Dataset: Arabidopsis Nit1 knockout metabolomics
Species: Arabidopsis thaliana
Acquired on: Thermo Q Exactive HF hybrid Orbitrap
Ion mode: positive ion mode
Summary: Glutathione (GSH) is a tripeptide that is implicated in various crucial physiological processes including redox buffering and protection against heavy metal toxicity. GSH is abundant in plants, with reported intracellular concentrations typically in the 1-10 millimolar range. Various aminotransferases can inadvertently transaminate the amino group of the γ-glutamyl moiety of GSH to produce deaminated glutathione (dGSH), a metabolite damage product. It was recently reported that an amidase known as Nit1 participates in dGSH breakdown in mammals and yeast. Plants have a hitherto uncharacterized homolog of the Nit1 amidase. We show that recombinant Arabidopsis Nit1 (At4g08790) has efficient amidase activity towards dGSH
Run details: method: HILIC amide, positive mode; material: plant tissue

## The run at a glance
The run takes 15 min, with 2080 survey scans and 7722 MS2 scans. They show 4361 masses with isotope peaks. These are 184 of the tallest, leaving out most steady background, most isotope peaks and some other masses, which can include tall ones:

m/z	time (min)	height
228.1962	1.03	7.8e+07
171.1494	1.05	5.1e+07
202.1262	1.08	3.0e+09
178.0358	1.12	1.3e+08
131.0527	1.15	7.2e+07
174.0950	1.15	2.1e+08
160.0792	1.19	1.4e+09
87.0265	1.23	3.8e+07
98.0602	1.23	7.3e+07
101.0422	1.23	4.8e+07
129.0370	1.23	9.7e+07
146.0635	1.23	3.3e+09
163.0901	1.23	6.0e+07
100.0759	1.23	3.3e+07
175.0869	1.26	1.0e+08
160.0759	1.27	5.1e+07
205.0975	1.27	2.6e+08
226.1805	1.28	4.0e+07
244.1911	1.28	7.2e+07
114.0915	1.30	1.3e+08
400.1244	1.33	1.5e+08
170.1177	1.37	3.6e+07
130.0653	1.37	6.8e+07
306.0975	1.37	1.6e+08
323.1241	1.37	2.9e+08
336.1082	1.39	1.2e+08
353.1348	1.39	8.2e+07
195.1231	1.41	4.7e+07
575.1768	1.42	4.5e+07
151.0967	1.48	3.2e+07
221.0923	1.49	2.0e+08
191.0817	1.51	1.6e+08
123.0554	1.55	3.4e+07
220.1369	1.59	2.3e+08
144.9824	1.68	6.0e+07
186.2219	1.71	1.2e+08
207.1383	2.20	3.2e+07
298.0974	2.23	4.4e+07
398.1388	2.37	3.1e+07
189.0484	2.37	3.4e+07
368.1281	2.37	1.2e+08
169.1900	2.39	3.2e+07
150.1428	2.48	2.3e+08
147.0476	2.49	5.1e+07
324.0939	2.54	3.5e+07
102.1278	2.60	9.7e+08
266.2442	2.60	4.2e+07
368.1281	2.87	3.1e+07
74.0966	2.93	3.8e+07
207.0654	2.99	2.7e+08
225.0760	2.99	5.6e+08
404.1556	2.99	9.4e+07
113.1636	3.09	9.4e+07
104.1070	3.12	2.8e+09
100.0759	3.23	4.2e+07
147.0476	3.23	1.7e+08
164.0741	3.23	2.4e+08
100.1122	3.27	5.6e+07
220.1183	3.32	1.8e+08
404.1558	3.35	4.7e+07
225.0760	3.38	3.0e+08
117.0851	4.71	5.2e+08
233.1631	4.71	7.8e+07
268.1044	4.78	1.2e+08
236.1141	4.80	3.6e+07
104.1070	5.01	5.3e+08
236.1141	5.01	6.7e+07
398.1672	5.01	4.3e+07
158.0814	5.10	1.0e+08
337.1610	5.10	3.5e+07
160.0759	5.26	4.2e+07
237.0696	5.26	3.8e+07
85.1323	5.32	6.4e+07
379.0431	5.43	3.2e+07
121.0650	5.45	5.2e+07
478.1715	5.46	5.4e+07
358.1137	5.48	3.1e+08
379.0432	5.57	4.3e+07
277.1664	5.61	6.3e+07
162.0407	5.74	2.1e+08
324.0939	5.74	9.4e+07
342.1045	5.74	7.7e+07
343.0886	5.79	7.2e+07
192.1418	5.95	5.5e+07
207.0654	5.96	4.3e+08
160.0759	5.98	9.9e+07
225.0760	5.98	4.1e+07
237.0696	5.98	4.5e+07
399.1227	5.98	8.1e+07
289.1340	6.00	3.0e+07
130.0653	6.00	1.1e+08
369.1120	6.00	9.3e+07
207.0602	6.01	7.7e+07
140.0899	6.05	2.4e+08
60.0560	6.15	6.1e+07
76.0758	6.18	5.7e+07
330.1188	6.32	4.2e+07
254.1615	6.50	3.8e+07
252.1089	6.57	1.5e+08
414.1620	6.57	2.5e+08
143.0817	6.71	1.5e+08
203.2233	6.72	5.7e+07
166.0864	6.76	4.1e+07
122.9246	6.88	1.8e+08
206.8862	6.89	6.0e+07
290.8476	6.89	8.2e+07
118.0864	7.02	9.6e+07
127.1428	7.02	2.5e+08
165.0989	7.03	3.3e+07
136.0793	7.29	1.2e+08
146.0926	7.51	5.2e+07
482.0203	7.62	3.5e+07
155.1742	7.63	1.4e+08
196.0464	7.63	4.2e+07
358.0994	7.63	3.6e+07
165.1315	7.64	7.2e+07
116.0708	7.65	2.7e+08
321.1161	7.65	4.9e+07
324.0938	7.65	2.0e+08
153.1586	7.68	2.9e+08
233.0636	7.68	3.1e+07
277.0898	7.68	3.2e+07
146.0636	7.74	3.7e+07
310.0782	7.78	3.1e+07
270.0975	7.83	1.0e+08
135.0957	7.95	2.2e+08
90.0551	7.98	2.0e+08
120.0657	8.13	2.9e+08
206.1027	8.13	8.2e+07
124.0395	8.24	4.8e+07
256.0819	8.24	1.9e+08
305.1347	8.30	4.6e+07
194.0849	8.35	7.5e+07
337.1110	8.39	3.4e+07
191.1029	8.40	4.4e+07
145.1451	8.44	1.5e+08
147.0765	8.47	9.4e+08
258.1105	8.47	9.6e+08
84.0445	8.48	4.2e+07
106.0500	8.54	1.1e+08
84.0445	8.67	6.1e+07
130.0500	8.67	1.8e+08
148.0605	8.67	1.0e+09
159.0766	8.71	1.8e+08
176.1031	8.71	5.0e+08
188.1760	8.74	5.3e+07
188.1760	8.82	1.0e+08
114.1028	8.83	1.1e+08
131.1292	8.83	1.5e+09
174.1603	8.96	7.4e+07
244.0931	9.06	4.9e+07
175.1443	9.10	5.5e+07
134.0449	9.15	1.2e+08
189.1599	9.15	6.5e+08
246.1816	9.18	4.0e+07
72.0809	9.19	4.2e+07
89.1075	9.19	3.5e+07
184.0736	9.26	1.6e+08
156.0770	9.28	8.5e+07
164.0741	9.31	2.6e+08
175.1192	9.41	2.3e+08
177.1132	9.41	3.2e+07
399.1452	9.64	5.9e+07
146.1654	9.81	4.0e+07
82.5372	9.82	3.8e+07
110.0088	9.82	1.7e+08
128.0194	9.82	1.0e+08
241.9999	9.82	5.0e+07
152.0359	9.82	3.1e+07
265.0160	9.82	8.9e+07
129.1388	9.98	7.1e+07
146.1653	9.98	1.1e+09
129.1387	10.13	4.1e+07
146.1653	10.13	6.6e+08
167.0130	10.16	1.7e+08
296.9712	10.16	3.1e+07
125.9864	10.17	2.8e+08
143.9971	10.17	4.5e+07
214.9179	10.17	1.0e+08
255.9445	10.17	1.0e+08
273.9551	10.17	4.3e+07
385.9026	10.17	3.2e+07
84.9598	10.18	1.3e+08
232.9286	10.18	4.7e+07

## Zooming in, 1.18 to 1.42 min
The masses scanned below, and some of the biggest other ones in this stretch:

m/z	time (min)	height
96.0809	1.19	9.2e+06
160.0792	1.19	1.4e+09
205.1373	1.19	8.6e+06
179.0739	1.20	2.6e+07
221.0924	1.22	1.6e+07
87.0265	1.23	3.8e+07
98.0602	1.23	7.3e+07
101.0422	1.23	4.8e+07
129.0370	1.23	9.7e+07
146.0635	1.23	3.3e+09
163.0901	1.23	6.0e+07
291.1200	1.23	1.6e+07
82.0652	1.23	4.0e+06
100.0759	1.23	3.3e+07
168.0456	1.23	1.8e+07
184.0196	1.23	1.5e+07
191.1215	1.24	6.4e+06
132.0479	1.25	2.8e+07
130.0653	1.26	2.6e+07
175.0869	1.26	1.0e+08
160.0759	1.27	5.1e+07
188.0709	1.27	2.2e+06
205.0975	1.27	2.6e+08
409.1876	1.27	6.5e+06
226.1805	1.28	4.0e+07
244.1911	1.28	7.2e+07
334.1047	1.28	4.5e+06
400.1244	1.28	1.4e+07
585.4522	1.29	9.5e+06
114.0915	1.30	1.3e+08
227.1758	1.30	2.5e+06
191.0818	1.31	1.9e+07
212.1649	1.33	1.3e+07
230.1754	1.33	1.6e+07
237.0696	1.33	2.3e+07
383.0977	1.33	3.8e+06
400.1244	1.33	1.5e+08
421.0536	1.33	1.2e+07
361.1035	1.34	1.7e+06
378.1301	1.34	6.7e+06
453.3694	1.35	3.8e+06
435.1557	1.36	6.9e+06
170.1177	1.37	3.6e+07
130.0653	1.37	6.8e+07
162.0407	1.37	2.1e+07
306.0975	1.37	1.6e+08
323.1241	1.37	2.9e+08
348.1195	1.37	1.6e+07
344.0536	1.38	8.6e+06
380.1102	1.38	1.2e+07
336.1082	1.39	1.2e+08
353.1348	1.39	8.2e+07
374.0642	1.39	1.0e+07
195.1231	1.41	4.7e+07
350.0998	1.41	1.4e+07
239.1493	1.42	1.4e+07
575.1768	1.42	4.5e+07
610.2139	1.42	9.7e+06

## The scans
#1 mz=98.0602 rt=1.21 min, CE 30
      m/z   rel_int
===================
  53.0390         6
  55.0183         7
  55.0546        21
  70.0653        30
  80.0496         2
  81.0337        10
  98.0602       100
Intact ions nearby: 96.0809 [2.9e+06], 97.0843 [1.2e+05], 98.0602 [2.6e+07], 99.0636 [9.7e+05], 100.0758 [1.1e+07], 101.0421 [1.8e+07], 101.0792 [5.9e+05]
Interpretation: The ion is C5H8NO+. Possibly formed in the source.
Fragment ions: 53.0390 C4H5+; 55.0183 C3H3O+; 55.0546 C4H7+; 70.0653 C4H8N+; 80.0496 C5H6N+; 81.0337 C5H5O+; 98.0602 C5H8NO+ precursor

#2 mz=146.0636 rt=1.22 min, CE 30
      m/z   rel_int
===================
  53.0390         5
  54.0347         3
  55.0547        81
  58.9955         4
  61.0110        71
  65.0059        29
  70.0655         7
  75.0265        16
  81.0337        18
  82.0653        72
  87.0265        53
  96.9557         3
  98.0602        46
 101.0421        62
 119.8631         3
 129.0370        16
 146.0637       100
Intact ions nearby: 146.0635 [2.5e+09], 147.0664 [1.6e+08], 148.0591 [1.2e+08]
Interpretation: The ion is C6H12NOS+. Likely class: Sulfoxides.
Fragment ions: 53.0390 C4H5+; 55.0547 C4H7+; 58.9955 C2H3S+; 61.0110 C2H5S+; 65.0059 CH5OS+; 70.0655 C4H8N+; 75.0265 C3H7S+; 81.0337 C5H5O+; 82.0653 C5H8N+; 87.0265 C4H7S+; 98.0602 C5H8NO+; 101.0421 C5H9S+; 129.0370 C6H9OS+; 146.0637 C6H12NOS+ precursor

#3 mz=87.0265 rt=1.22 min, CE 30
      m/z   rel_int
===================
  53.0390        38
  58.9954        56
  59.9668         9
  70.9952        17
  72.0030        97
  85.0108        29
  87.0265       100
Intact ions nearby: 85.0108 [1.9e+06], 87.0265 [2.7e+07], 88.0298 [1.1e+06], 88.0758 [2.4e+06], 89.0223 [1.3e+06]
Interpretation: Elutes with scan 2, which has this ion among its fragments, so it may be a piece formed before the scan. Without that clue: The ion is C4H7S+. Possibly formed in the source.
Fragment ions: 53.0390 C4H5+; 58.9954 C2H3S+; 70.9952 C3H3S+; 87.0265 C4H7S+ precursor

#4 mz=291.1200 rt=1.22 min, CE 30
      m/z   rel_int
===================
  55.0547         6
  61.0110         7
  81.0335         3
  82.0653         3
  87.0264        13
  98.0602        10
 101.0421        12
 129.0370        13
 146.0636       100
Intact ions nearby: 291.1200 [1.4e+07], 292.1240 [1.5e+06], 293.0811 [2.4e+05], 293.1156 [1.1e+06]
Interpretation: Comes out with scan 2, and the two masses fit one molecule, C6H11NOS, as [M+H]+ there and [2M+H]+ here. So this ion is probably C12H23N2O2S2+.
Fragment ions: 55.0547 C4H7+; 61.0110 C2H5S+; 87.0264 C4H7S+; 98.0602 C5H8NO+; 101.0421 C5H9S+; 129.0370 C6H9OS+; 146.0636 C6H12NOS+

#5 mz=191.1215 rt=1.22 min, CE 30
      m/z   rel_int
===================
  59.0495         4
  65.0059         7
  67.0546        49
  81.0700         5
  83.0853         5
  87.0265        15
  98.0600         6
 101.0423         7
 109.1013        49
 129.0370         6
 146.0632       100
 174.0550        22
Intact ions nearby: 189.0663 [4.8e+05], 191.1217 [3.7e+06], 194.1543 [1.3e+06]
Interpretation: The ion is C8H19N2OS+. This ion alone may not settle the call.
Fragment ions: 59.0495 C3H7O+; 65.0059 CH5OS+; 67.0546 C5H7+; 81.0700 C6H9+; 83.0853 C6H11+; 87.0265 C4H7S+; 98.0600 C5H8NO+; 101.0423 C5H9S+; 109.1013 C8H13+; 146.0632 C6H12NOS+

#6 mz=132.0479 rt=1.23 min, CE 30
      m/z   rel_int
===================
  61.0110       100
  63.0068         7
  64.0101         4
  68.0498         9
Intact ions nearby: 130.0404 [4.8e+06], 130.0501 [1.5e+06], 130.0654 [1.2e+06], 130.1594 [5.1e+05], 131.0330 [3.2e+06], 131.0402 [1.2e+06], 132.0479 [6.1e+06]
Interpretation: The ion is C5H10NOS+.
Fragment ions: 61.0110 C2H5S+; 68.0498 C4H6N+

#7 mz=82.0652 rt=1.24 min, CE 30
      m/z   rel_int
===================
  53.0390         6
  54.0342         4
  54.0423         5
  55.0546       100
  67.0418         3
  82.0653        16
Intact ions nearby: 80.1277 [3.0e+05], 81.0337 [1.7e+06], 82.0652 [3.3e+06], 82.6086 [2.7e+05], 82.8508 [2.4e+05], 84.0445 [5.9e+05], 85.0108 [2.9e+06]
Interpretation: Comes out with scan 2, which has this ion among its fragments, so it may be a piece broken off in the ion source. Going by this scan only: The ion is C5H8N+. Possibly formed in the source.
Fragment ions: 53.0390 C4H5+; 55.0546 C4H7+; 82.0653 C5H8N+ precursor

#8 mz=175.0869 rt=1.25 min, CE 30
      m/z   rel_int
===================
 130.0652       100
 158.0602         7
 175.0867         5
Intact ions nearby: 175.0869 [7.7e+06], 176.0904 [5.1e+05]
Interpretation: Likely formula C10H10N2O ([M+H]+, ion C10H11N2O+).
Fragment ions: 130.0652 C9H8N+; 158.0602 C10H8NO+; 175.0867 C10H11N2O+ precursor

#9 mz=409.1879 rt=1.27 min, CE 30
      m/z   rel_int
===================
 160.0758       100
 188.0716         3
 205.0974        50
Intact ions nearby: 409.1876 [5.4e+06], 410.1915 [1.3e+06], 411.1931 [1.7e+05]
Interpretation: Tentative composition C22H25N4O4+.
Fragment ions: 160.0758 C10H10NO+; 205.0974 C11H13N2O2+

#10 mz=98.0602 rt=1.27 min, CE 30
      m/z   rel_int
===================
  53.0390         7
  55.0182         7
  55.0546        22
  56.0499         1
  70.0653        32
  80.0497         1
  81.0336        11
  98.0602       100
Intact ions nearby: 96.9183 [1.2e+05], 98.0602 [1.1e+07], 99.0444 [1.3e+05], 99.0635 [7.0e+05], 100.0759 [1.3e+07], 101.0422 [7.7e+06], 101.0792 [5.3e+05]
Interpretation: Comes out with scan 2, whose fragments include this mass, so it may be a piece formed before the scan. Without that clue: The ion is C5H8NO+. Possibly formed in the source.
Fragment ions: 53.0390 C4H5+; 55.0182 C3H3O+; 55.0546 C4H7+; 70.0653 C4H8N+; 80.0497 C5H6N+; 81.0336 C5H5O+; 98.0602 C5H8NO+ precursor

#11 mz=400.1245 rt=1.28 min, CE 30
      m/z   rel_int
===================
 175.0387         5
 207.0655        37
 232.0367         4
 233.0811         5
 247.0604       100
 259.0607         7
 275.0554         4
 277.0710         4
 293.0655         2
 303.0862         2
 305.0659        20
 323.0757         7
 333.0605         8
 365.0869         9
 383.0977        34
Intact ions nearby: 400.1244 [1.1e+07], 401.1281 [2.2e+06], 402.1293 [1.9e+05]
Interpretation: Likely formula C17H18O10 ([M+NH4]+, ion C17H22NO10+).
Fragment ions: 175.0387 C10H7O3+; 207.0655 C11H11O4+; 233.0811 C13H13O4+; 247.0604 C13H11O5+; 259.0607 C14H11O5+; 305.0659 C15H13O7+; 323.0757 C15H15O8+; 333.0605 C16H13O8+; 365.0869 C17H17O9+; 383.0977 C17H19O10+

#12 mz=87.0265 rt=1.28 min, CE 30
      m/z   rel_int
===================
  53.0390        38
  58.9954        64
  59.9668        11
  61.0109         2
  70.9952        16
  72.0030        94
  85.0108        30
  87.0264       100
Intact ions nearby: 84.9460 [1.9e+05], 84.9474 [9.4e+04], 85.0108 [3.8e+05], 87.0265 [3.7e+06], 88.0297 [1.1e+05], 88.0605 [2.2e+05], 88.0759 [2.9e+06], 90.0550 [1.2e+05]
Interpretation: Appears at about the same time as scan 2, which has this ion among its fragments, so it may be a piece broken off in the ion source. Going by this scan only: The ion is C4H7S+. Possibly formed in the source.
Fragment ions: 53.0390 C4H5+; 58.9954 C2H3S+; 70.9952 C3H3S+; 87.0264 C4H7S+ precursor

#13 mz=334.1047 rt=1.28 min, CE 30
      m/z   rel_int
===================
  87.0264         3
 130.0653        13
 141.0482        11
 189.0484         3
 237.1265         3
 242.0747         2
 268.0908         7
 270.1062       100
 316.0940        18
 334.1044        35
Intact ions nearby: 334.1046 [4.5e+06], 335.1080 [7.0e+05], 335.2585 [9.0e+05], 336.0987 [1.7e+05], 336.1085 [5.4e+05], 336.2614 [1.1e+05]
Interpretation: Tentative composition C16H20N3OS2+.
Fragment ions: 130.0653 C9H8N+; 141.0482 C6H9N2S+; 268.0908 C15H14N3S+; 270.1062 C15H16N3S+; 316.0940 C16H18N3S2+; 334.1044 C16H20N3OS2+ precursor

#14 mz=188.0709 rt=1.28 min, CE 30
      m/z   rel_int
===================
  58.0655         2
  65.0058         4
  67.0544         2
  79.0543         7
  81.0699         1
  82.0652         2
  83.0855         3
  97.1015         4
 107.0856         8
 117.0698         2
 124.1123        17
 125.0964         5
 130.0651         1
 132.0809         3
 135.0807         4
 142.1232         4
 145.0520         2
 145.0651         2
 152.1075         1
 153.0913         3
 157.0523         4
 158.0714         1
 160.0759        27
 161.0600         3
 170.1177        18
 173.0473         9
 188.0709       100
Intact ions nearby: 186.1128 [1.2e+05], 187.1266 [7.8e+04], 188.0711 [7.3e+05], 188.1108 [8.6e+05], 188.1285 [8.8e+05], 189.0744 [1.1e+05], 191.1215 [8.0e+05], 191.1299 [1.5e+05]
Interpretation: Tentative composition C11H10NO2+. The spectrum may be mixed.

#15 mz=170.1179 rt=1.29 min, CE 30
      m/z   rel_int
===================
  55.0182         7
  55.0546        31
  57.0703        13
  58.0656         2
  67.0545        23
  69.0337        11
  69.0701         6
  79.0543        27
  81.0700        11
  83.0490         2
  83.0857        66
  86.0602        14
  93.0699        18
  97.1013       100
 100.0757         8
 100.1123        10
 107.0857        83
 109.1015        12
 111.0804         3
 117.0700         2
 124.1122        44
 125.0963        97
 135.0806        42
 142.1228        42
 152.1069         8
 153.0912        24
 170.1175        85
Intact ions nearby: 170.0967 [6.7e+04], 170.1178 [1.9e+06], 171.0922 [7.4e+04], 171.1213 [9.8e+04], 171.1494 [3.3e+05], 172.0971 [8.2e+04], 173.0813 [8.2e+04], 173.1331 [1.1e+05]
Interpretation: The ion is C9H16NO2+.
Fragment ions: 55.0182 C3H3O+; 55.0546 C4H7+; 57.0703 C4H9+; 67.0545 C5H7+; 69.0337 C4H5O+; 69.0701 C5H9+; 79.0543 C6H7+; 81.0700 C6H9+; 83.0857 C6H11+; 86.0602 C4H8NO+; 93.0699 C7H9+; 97.1013 C7H13+; 100.0757 C5H10NO+; 100.1123 C6H14N+; 107.0857 C8H11+; 109.1015 C8H13+; 124.1122 C8H14N+; 125.0963 C8H13O+; 135.0806 C9H11O+; 142.1228 C8H16NO+; 152.1069 C9H14NO+; 153.0912 C9H13O2+; 170.1175 C9H16NO2+ precursor

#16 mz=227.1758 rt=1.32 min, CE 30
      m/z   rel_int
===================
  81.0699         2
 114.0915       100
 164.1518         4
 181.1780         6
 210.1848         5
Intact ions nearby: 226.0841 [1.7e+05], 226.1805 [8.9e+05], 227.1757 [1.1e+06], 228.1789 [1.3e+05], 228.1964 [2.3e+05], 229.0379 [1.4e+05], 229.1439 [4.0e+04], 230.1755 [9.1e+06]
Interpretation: The ion is C12H23N2O2+.
Fragment ions: 114.0915 C6H12NO+

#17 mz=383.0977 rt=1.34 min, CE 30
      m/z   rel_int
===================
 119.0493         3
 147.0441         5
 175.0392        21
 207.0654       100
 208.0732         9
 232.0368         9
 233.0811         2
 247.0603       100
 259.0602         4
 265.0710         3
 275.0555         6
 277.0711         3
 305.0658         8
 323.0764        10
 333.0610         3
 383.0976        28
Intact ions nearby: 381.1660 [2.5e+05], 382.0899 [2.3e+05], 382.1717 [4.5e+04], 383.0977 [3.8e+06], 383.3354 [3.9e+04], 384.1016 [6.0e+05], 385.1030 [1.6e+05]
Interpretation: The ion is C17H19O10+.
Fragment ions: 147.0441 C9H7O2+; 175.0392 C10H7O3+; 207.0654 C11H11O4+; 247.0603 C13H11O5+; 259.0602 C14H11O5+; 275.0555 C14H11O6+; 305.0658 C15H13O7+; 323.0764 C15H15O8+; 383.0976 C17H19O10+ precursor

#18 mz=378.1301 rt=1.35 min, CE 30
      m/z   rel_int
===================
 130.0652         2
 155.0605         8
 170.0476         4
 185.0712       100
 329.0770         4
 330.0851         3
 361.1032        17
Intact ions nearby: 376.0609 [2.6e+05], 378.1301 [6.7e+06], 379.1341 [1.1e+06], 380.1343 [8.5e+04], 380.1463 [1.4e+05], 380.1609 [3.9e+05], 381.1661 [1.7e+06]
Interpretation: The ion is C17H20N3O7+.
Fragment ions: 155.0605 C10H7N2+; 185.0712 C11H9N2O+; 329.0770 C16H13N2O6+; 361.1032 C17H17N2O7+

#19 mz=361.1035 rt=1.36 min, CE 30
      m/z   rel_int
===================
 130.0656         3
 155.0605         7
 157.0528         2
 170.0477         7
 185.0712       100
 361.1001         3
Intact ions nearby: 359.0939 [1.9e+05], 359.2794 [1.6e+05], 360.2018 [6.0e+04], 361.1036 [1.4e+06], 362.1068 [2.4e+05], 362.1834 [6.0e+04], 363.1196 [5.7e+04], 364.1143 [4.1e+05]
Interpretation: Appears at about the same time as scan 18, which has this ion among its fragments, so it may be a piece formed before the scan. Going by this scan only: Tentative composition C17H17N2O7+.
Fragment ions: 155.0605 C10H7N2+; 185.0712 C11H9N2O+; 361.1001 C17H17N2O7+ precursor

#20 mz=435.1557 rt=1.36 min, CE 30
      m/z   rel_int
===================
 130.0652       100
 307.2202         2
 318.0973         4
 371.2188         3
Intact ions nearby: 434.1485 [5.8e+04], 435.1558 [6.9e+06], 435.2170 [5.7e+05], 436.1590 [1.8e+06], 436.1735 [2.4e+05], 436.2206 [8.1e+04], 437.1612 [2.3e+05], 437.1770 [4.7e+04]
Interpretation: Low-mass fragments fit 130.0652 C9H8N+. Commonly read as 130.0652 (indole methylene), though other structures fit. Tentative formulas, best first: C24H23N2O6+ 0.68. If right, neutral C24H22N2O6, [M+H]+.

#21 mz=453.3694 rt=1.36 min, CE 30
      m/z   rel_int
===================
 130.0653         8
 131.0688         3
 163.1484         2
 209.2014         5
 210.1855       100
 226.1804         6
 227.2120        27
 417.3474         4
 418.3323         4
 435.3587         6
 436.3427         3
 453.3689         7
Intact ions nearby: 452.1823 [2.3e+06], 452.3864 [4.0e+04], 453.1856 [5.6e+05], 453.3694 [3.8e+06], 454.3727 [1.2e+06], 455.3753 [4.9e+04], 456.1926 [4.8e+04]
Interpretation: Tentative composition C26H49N2O4+.
Fragment ions: 130.0653 C9H8N+; 209.2014 C13H25N2+; 210.1855 C13H24NO+; 226.1804 C13H24NO2+; 227.2120 C13H27N2O+; 417.3474 C26H45N2O2+; 418.3323 C26H44NO3+; 435.3587 C26H47N2O3+; 453.3689 C26H49N2O4+ precursor

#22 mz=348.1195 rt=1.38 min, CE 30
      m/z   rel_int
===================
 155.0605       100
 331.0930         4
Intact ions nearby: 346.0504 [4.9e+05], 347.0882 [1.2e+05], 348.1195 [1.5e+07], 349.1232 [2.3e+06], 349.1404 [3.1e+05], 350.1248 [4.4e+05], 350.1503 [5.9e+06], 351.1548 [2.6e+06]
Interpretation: Tentative composition C16H18N3O6+.
Fragment ions: 155.0605 C10H7N2+

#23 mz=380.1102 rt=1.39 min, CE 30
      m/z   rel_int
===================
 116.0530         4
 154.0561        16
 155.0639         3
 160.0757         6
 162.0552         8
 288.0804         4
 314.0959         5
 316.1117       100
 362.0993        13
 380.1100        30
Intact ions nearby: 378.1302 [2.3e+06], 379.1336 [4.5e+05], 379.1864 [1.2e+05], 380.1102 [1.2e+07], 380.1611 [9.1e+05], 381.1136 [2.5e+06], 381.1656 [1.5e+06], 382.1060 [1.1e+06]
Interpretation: Likely formula C17H21N3O3S2 ([M+H]+, ion C17H22N3O3S2+).
Fragment ions: 116.0530 C5H10NS+; 154.0561 C7H10N2S+•; 160.0757 C10H10NO+; 162.0552 C9H8NO2+; 288.0804 C14H14N3O2S+; 314.0959 C16H16N3O2S+; 316.1117 C16H18N3O2S+; 362.0993 C17H20N3O2S2+; 380.1100 C17H22N3O3S2+ precursor

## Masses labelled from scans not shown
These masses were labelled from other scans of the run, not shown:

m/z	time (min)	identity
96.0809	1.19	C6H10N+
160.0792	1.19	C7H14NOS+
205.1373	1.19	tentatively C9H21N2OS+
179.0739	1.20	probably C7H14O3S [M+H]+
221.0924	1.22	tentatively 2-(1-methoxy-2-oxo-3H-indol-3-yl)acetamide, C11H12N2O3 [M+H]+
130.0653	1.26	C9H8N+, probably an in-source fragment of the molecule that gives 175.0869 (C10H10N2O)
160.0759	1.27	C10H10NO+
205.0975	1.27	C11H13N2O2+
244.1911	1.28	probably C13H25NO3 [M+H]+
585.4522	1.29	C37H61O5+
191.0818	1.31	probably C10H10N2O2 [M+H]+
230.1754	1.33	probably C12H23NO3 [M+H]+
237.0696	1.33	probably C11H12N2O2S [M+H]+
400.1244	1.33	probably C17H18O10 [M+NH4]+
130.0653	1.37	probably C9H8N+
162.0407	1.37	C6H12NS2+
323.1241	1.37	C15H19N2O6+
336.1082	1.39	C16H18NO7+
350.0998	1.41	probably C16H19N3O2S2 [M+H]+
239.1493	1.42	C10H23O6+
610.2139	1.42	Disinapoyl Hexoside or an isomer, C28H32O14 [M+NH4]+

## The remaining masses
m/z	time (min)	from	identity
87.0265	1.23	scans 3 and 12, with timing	C4H7S+, probably an in-source fragment of the molecule that gives 146.0635 (C6H11NOS)
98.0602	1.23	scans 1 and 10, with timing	C5H8NO+, probably an in-source fragment of the molecule that gives 146.0635 (C6H11NOS)
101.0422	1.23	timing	probably an in-source fragment of the molecule that gives 146.0635 (C6H11NOS)
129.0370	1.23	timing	probably [M+H-NH3]+ of the molecule that gives 146.0635 (C6H11NOS)
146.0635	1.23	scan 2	C6H12NOS+, which with 168.0456, 163.0901, 184.0196, 291.1200, 129.0370, 82.0652, 87.0265, 98.0602 and 101.0422 fits [M+H]+ of C6H11NOS
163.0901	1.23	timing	probably [M+NH4]+ of the molecule that gives 146.0635 (C6H11NOS)
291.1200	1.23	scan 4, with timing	probably [2M+H]+ of the molecule that gives 146.0635 (C6H11NOS)
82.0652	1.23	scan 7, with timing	C5H8N+, probably an in-source fragment of the molecule that gives 146.0635 (C6H11NOS)
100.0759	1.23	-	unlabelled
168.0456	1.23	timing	probably [M+Na]+ of the molecule that gives 146.0635 (C6H11NOS)
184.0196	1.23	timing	probably [M+K]+ of the molecule that gives 146.0635 (C6H11NOS)
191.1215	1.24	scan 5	probably C8H19N2OS+
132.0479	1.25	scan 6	C5H10NOS+
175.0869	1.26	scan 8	probably C10H10N2O [M+H]+
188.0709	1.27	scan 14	tentatively C11H10NO2+ (the spectrum may be mixed)
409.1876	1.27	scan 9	tentatively C22H25N4O4+
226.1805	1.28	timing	probably [M+H-H2O]+ of the molecule that gives 244.1911 (C13H25NO3)
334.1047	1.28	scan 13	tentatively C16H20N3OS2+
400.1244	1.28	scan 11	probably C17H18O10 [M+NH4]+
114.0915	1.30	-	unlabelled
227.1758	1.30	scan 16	C12H23N2O2+
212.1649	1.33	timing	probably [M+H-H2O]+ of the molecule that gives 230.1754 (C12H23NO3)
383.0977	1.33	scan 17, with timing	probably [M+H]+ of the molecule that gives 400.1244 (C17H18O10)
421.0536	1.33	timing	probably [M+K]+ of the molecule that gives 400.1244 (C17H18O10)
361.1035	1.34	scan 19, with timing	C17H17N2O7+, probably an in-source fragment of the molecule that gives 378.1301 (C17H20N3O7+)
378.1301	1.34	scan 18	C17H20N3O7+
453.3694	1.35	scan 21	tentatively C26H49N2O4+
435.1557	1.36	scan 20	unlabelled
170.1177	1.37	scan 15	C9H16NO2+
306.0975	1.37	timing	probably [M+H]+ of the molecule that gives 323.1241 (C15H15NO6)
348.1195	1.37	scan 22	tentatively C16H18N3O6+
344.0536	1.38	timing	probably [M+K]+ of the molecule that gives 323.1241 (C15H15NO6)
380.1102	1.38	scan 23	probably C17H21N3O3S2 [M+H]+
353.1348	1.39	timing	probably [M+NH4]+ of the molecule that gives 336.1082 (C16H17NO7)
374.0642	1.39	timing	probably [M+K]+ of the molecule that gives 336.1082 (C16H17NO7)
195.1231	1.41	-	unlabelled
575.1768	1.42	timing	probably [M+H-H2O]+ of the molecule that gives 610.2139 (Disinapoyl Hexoside or an isomer)

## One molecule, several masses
- At 1.23 min, 10 masses probably come from one molecule, C6H11NOS: 146.0635 [M+H]+, 168.0456 [M+Na]+, 163.0901 [M+NH4]+, 184.0196 [M+K]+, 291.1200 [2M+H]+, 129.0370 [M+H-NH3]+, 82.0652 fragment, 87.0265 fragment, 98.0602 fragment and 101.0422 fragment.
- At 1.26 min, 2 masses probably come from one molecule, C10H10N2O: 175.0869 [M+H]+ and 130.0653 fragment.
- At 1.28 min, 2 masses probably come from one molecule, C13H25NO3: 244.1911 [M+H]+ and 226.1805 [M+H-H2O]+.
- At 1.33 min, 2 masses probably come from one molecule, C12H23NO3: 230.1754 [M+H]+ and 212.1649 [M+H-H2O]+.
- At 1.33 min, 3 masses probably come from one molecule, C17H18O10: 400.1244 [M+NH4]+, 383.0977 [M+H]+ and 421.0536 [M+K]+.
- At 1.37 min, 3 masses probably come from one molecule, C15H15NO6: 323.1241 [M+NH4]+, 306.0975 [M+H]+ and 344.0536 [M+K]+.
- At 1.39 min, 3 masses probably come from one molecule, C16H17NO7: 336.1082 [M+H]+, 353.1348 [M+NH4]+ and 374.0642 [M+K]+.
- At 1.42 min, 2 masses probably come from one molecule, Disinapoyl Hexoside or an isomer (C28H32O14): 610.2139 [M+NH4]+ and 575.1768 [M+H-H2O]+.